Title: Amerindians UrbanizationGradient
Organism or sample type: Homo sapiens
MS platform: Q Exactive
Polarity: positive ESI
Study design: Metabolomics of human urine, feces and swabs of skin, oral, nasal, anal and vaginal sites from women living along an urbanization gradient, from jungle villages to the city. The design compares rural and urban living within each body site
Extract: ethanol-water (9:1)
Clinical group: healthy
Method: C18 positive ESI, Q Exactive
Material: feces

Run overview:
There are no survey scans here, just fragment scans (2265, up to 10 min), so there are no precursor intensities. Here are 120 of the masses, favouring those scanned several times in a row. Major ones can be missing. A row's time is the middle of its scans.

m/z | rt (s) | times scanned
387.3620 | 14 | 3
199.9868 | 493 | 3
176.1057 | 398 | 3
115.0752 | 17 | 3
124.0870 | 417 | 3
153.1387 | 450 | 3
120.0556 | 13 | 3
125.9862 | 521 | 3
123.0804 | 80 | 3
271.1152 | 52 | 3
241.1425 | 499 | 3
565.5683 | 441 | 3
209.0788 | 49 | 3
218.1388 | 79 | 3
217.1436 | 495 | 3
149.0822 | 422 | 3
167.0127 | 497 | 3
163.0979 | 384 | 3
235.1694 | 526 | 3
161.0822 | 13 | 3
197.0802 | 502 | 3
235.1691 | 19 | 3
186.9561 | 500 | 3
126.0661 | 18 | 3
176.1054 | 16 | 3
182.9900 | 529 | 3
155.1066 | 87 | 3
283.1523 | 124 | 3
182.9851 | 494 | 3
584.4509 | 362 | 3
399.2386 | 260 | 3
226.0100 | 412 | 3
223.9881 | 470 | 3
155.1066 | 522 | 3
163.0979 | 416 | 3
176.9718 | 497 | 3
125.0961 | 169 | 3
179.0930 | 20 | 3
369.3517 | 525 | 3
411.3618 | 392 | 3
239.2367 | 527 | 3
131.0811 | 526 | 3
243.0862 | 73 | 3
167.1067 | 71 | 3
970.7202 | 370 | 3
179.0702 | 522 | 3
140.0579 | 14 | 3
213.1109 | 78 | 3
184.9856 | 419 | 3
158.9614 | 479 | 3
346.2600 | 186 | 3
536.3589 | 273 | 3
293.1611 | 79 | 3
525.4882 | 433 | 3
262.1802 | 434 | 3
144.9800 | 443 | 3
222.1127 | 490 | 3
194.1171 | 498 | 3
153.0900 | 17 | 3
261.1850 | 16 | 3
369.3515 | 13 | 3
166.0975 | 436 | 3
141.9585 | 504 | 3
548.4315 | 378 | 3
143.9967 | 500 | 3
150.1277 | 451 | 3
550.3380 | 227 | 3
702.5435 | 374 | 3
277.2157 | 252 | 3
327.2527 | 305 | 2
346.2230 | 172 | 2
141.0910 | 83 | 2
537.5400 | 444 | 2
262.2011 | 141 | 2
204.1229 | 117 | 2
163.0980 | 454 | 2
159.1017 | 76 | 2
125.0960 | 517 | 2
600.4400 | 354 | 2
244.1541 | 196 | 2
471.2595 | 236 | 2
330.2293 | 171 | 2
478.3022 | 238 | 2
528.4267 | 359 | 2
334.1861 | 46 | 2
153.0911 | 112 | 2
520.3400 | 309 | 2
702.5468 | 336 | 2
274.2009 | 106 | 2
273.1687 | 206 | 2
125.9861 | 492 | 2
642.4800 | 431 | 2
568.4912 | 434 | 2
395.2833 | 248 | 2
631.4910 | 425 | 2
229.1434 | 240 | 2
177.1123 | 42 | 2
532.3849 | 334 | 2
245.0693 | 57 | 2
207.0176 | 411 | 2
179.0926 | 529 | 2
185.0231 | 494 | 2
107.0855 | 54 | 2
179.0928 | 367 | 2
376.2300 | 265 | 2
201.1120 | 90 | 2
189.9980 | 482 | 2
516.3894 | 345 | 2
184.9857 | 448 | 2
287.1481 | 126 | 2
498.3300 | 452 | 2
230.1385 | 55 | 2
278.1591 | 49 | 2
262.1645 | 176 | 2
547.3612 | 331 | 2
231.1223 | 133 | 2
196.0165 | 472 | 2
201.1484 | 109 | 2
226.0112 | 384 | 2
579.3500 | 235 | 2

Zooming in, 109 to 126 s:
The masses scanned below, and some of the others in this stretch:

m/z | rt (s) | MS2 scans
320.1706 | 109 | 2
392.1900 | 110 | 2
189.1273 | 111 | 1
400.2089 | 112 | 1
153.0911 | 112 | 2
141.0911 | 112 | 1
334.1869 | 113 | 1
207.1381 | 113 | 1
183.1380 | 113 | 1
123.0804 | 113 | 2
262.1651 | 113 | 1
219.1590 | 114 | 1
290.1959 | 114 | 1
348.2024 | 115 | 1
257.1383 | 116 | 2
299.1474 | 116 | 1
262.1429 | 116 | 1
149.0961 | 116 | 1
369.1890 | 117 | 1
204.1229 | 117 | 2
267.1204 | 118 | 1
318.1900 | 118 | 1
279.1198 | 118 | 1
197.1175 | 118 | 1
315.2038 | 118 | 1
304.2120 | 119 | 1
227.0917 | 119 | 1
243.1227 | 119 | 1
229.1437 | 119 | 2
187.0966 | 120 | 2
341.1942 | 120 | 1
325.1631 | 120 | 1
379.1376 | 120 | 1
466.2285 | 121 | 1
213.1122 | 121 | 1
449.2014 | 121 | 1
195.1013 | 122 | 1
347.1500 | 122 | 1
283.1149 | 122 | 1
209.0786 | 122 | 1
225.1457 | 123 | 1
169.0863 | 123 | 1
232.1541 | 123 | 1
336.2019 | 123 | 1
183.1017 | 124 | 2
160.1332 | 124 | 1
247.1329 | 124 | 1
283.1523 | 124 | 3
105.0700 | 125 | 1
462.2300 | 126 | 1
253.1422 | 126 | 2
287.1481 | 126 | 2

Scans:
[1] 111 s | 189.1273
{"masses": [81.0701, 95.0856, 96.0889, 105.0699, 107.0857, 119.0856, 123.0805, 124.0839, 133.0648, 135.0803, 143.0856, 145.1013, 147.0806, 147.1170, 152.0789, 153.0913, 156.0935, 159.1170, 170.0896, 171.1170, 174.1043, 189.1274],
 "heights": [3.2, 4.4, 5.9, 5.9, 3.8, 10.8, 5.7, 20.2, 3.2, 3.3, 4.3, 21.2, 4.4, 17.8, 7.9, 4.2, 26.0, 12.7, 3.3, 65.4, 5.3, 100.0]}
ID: Ion formula C13H17O+; adduct and structure open.

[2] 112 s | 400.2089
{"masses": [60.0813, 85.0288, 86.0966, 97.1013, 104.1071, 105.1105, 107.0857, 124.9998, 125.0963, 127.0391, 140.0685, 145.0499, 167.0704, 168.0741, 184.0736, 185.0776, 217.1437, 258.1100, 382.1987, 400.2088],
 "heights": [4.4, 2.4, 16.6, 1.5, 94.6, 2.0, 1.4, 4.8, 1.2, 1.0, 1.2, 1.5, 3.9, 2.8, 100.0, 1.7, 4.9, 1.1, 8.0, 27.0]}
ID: A weak lead: LPC 8:0;O, C16H34NO8P, [M+H]+.

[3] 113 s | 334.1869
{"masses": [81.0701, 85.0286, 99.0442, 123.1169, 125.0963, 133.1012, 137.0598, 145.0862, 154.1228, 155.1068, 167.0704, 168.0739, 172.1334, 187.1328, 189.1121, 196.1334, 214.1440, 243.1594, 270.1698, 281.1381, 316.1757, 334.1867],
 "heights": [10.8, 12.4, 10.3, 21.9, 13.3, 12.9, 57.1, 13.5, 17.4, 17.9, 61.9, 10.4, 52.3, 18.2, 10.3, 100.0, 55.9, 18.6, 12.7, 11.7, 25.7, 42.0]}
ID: Ion formula probably C15H28NO7+.

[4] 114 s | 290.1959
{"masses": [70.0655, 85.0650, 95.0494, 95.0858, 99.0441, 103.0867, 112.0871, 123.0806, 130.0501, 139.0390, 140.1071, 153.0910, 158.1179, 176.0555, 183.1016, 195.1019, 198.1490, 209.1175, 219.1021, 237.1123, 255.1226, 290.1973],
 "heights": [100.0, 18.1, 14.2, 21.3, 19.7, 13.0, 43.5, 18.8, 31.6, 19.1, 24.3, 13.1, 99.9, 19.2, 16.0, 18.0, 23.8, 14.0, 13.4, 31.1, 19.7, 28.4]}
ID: C14H28NO5+; most likely C14H27NO5 as [M+H]+. No structure assigned. This scan alone may not settle the call.

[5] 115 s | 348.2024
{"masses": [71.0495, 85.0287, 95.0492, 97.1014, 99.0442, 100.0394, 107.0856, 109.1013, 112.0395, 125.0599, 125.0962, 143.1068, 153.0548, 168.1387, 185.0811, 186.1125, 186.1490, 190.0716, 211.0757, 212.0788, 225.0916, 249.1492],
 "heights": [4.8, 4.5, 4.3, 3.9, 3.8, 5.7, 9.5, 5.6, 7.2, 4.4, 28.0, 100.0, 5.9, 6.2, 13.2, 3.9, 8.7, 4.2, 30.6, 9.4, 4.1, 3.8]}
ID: Ion formula probably C16H30NO7+. Another ion of the same compound would help confirm this.

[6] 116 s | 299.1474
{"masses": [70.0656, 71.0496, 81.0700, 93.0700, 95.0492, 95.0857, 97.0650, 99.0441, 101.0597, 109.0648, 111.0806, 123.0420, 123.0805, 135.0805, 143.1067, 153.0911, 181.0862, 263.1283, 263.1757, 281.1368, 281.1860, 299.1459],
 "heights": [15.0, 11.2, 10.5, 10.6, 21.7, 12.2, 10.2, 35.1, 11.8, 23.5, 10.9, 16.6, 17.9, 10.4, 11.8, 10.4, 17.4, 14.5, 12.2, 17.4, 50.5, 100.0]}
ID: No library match. No formula scored well. Neutral losses: H2O to 281.1368. By mass alone: 101.0597 C5H9O2+, 99.0441 C5H7O2+, 95.0857 C7H11+, 71.0496 C4H7O+, 70.0656 C4H8N+.

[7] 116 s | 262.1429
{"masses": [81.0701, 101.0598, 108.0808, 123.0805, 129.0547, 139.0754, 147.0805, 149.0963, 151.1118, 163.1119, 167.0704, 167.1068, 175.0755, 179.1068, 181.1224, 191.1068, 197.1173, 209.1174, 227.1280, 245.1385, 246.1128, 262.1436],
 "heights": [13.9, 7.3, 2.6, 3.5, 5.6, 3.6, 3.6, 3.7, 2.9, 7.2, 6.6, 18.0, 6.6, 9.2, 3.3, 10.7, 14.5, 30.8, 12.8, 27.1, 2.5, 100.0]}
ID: Ion formula probably C15H20NO3+.

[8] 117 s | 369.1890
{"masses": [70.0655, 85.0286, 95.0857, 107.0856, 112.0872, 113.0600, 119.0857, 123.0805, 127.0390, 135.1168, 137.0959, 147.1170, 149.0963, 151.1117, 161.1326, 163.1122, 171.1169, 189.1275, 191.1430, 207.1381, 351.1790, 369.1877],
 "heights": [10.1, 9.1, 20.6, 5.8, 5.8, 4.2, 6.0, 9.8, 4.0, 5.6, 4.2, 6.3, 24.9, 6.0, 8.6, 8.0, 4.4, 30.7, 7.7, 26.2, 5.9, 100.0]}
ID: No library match. No formula scored well. Neutral losses: H2O to 351.1790. By mass alone: 161.1326 C12H17+, 149.0963 C10H13O+, 95.0857 C7H11+, 85.0286 C4H5O2+, 70.0655 C4H8N+.

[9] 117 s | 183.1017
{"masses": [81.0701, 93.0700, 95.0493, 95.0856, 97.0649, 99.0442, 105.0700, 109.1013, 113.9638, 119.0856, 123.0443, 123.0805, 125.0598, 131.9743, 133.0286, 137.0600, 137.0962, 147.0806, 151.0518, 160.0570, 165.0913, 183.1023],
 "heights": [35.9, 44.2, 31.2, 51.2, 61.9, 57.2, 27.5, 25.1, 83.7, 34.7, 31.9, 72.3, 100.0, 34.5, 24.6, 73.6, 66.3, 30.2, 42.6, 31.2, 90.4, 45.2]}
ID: C10H15O3+; most likely C10H14O3 as [M+H]+. No structure assigned.

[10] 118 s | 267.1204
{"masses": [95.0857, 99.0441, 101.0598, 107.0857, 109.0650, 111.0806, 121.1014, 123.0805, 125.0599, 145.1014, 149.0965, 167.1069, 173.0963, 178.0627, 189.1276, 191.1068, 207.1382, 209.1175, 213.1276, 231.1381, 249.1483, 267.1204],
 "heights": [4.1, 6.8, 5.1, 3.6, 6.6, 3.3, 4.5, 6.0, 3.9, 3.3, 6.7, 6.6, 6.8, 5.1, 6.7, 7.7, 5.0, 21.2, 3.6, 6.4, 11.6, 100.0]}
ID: Fragments: 209.1175 C12H17O3+, 191.1068 C12H15O2+, 173.0963 C12H13O+. C12H20NaO5+; most likely C12H20O5 as [M+Na]+. No structure assigned.

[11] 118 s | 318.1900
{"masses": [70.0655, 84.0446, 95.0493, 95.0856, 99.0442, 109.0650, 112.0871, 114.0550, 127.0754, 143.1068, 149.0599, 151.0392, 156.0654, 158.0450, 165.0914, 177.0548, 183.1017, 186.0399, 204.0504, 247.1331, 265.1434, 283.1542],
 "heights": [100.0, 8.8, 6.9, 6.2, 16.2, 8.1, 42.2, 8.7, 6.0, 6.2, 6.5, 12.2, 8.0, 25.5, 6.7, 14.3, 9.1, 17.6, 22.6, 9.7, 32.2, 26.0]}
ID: C15H28NO6+; most likely C15H27NO6 as [M+H]+. No structure assigned. This scan alone may not settle the call.

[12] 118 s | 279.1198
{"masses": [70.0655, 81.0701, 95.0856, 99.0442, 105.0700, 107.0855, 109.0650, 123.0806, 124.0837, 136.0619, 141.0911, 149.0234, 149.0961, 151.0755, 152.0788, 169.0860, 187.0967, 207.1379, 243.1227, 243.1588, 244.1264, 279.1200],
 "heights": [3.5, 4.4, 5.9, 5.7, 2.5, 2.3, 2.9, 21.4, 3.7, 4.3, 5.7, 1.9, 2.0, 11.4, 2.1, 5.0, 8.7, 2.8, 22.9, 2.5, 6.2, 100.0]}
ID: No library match. No formula scored well. By mass alone: 141.0911 C8H13O2+, 136.0619 C5H6N5+, 99.0442 C5H7O2+, 95.0856 C7H11+, 81.0701 C6H9+.

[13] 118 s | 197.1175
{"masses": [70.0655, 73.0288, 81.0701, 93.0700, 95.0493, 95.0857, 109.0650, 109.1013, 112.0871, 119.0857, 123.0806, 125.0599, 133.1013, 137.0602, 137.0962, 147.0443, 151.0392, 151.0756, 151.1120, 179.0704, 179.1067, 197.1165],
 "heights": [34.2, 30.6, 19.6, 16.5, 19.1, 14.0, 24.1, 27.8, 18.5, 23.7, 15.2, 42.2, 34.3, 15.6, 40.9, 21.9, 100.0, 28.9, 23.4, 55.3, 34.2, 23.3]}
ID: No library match. No formula scored well. Neutral losses: H2O to 179.1067, CH2O2 to 151.1120, C2H6O to 151.0756, C2H4O2 to 137.0962. By mass alone: 137.0962 C9H13O+, 125.0599 C7H9O2+, 109.1013 C8H13+, 109.0650 C7H9O+, 73.0288 C3H5O2+.

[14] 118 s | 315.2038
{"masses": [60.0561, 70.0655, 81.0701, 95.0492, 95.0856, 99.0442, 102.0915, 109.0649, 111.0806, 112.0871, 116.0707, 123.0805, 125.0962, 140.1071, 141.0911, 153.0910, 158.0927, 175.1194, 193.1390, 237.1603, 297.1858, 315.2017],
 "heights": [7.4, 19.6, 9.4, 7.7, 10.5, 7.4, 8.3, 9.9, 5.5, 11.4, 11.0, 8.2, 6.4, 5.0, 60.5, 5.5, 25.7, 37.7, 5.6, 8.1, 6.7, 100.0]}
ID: C14H27N4O4+; most likely C14H26N4O4 as [M+H]+. No structure assigned.
Structure candidates for C14H26N4O4 [M+H]+, most likely first:
- CCCCC(=O)CCC(=O)NC(CCCNC(=N)N)C(=O)O (in silico) (13%)
- CCCCCC(=O)CC(=O)NC(CCCNC(=N)N)C(=O)O (in silico) (4%)
- CCCC(=O)CCCC(=O)NC(CCCNC(=N)N)C(=O)O (in silico) (3%)
- none of these (80%)

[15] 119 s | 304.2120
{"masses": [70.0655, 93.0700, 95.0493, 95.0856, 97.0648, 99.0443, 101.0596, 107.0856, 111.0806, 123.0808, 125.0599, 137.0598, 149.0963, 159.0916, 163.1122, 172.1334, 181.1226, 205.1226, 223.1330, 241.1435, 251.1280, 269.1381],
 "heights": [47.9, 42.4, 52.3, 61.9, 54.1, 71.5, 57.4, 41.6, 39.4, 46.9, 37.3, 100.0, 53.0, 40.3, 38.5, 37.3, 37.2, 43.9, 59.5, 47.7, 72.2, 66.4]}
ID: Likely the lipid CAR 8:0;O (C15H29NO5, [M+H]+). This scan alone may not settle the call.

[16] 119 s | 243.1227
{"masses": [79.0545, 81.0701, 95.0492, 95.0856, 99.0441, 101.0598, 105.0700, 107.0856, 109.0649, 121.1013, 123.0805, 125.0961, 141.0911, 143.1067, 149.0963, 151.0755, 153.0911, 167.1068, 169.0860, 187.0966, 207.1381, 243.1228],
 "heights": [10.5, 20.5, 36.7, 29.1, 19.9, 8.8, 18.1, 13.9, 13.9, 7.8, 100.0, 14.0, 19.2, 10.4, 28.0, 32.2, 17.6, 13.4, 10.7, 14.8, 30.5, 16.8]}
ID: C12H19O5+; most likely C12H18O5 as [M+H]+. No structure assigned.

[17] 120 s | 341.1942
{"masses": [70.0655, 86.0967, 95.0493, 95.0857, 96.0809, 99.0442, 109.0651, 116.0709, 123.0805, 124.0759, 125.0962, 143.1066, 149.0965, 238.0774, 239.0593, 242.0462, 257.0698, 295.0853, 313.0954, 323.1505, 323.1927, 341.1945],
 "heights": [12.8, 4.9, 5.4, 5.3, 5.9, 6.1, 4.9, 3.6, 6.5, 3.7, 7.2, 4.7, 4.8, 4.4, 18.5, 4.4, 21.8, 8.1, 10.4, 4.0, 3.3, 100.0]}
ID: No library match. No formula scored well. By mass alone: 99.0442 C5H7O2+, 96.0809 C6H10N+, 95.0857 C7H11+, 95.0493 C6H7O+, 70.0655 C4H8N+.

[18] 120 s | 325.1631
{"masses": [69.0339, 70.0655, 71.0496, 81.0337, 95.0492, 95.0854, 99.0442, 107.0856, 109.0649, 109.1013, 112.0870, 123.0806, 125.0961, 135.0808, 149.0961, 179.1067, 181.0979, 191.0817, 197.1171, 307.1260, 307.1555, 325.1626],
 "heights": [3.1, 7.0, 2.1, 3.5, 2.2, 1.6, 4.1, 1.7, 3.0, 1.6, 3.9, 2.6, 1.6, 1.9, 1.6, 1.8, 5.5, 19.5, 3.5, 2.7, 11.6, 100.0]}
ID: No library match. No formula scored well. By mass alone: 112.0870 C5H10N3+, 99.0442 C5H7O2+, 81.0337 C5H5O+, 70.0655 C4H8N+, 69.0339 C4H5O+.

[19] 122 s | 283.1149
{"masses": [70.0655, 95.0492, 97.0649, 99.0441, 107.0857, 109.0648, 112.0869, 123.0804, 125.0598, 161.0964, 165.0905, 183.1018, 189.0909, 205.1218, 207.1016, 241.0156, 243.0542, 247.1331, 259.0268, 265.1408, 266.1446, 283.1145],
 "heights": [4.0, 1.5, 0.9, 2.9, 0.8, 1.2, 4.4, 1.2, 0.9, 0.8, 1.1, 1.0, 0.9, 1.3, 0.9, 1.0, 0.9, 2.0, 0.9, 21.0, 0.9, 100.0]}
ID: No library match. No formula scored well. By mass alone: 112.0869 C5H10N3+, 109.0648 C7H9O+, 99.0441 C5H7O2+, 95.0492 C6H7O+, 70.0655 C4H8N+.

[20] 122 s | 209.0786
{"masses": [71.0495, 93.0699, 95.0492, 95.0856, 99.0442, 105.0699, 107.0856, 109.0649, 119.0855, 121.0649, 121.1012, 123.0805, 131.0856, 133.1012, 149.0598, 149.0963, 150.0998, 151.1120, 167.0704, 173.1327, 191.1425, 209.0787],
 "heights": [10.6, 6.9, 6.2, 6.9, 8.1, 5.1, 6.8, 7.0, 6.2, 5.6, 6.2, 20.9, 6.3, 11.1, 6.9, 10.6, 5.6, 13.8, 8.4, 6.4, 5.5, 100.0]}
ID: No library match. No formula scored well. By mass alone: 109.0649 C7H9O+, 99.0442 C5H7O2+, 95.0856 C7H11+, 93.0699 C7H9+, 71.0495 C4H7O+.

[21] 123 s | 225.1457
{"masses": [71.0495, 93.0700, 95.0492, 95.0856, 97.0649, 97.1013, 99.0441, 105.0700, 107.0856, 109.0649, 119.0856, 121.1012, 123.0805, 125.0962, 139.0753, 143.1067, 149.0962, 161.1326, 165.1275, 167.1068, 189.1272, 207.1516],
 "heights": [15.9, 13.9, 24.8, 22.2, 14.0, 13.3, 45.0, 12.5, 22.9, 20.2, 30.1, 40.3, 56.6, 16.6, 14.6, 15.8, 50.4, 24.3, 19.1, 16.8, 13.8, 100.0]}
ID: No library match. No formula scored well. By mass alone: 149.0962 C10H13O+, 97.1013 C7H13+, 71.0495 C4H7O+.

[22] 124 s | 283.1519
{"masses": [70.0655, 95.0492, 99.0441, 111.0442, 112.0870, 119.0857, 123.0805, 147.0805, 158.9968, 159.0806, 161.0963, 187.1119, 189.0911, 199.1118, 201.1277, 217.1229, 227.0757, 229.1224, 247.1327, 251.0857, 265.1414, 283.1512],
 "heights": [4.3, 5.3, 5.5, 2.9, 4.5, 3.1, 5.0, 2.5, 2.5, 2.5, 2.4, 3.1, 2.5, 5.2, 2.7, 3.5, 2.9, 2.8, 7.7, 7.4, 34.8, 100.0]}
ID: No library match. No formula scored well. Neutral losses: H2O to 265.1414. By mass alone: 119.0857 C9H11+, 112.0870 C5H10N3+, 99.0441 C5H7O2+, 70.0655 C4H8N+.

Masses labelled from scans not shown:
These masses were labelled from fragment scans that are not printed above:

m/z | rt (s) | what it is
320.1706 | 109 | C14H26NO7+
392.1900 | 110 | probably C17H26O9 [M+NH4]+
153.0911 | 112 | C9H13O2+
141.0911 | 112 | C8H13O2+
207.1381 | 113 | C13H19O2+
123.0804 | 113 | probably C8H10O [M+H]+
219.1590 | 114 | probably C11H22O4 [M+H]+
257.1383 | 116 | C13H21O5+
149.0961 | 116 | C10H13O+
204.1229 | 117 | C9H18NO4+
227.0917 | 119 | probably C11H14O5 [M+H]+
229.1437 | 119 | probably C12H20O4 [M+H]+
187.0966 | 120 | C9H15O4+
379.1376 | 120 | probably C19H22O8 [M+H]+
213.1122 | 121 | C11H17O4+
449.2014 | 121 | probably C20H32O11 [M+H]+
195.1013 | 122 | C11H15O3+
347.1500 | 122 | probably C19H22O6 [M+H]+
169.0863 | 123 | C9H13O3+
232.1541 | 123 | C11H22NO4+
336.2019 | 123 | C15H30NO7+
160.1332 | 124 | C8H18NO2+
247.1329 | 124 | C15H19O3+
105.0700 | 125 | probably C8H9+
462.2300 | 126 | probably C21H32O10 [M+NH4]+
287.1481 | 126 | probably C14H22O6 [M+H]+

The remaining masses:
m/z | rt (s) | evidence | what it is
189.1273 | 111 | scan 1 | C13H17O+
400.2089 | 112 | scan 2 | tentatively LPC 8:0;O, C16H34NO8P [M+H]+
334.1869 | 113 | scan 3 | tentatively C15H28NO7+
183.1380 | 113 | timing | probably [M+H-2H2O]+ of the molecule that gives 219.1590 (C11H22O4)
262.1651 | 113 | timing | probably [M+NH4]+ of the molecule that gives 267.1204 (C12H20O5)
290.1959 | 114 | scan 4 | probably C14H27NO5 [M+H]+
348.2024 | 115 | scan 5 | tentatively C16H30NO7+
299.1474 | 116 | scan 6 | unknown
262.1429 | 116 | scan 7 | tentatively C15H20NO3+
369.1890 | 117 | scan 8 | unknown
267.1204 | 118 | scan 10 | probably C12H20O5 [M+Na]+
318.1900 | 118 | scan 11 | probably C15H27NO6 [M+H]+
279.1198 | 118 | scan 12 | unknown
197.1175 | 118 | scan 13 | unknown
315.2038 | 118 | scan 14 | probably C14H26N4O4 [M+H]+
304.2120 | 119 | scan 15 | likely CAR 8:0;O, C15H29NO5 [M+H]+
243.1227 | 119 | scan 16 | probably C12H18O5 [M+H]+
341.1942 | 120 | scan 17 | unknown
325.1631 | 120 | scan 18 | unknown
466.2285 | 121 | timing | probably [M+NH4]+ of the molecule that gives 449.2014 (C20H32O11)
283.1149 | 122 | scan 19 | unknown
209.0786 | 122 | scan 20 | unknown
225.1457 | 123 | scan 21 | unknown
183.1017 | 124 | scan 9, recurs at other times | probably C10H14O3 [M+H]+ (perhaps background, or a peak's tail)
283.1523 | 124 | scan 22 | unknown
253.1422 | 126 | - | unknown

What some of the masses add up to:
- At 114 s, 2 masses probably come from one molecule, C11H22O4: 219.1590 [M+H]+ and 183.1380 [M+H-2H2O]+.
- At 118 s, 2 masses probably come from one molecule, C12H20O5: 267.1204 [M+Na]+ and 262.1651 [M+NH4]+.
- At 121 s, 2 masses probably come from one molecule, C20H32O11: 449.2014 [M+H]+ and 466.2285 [M+NH4]+.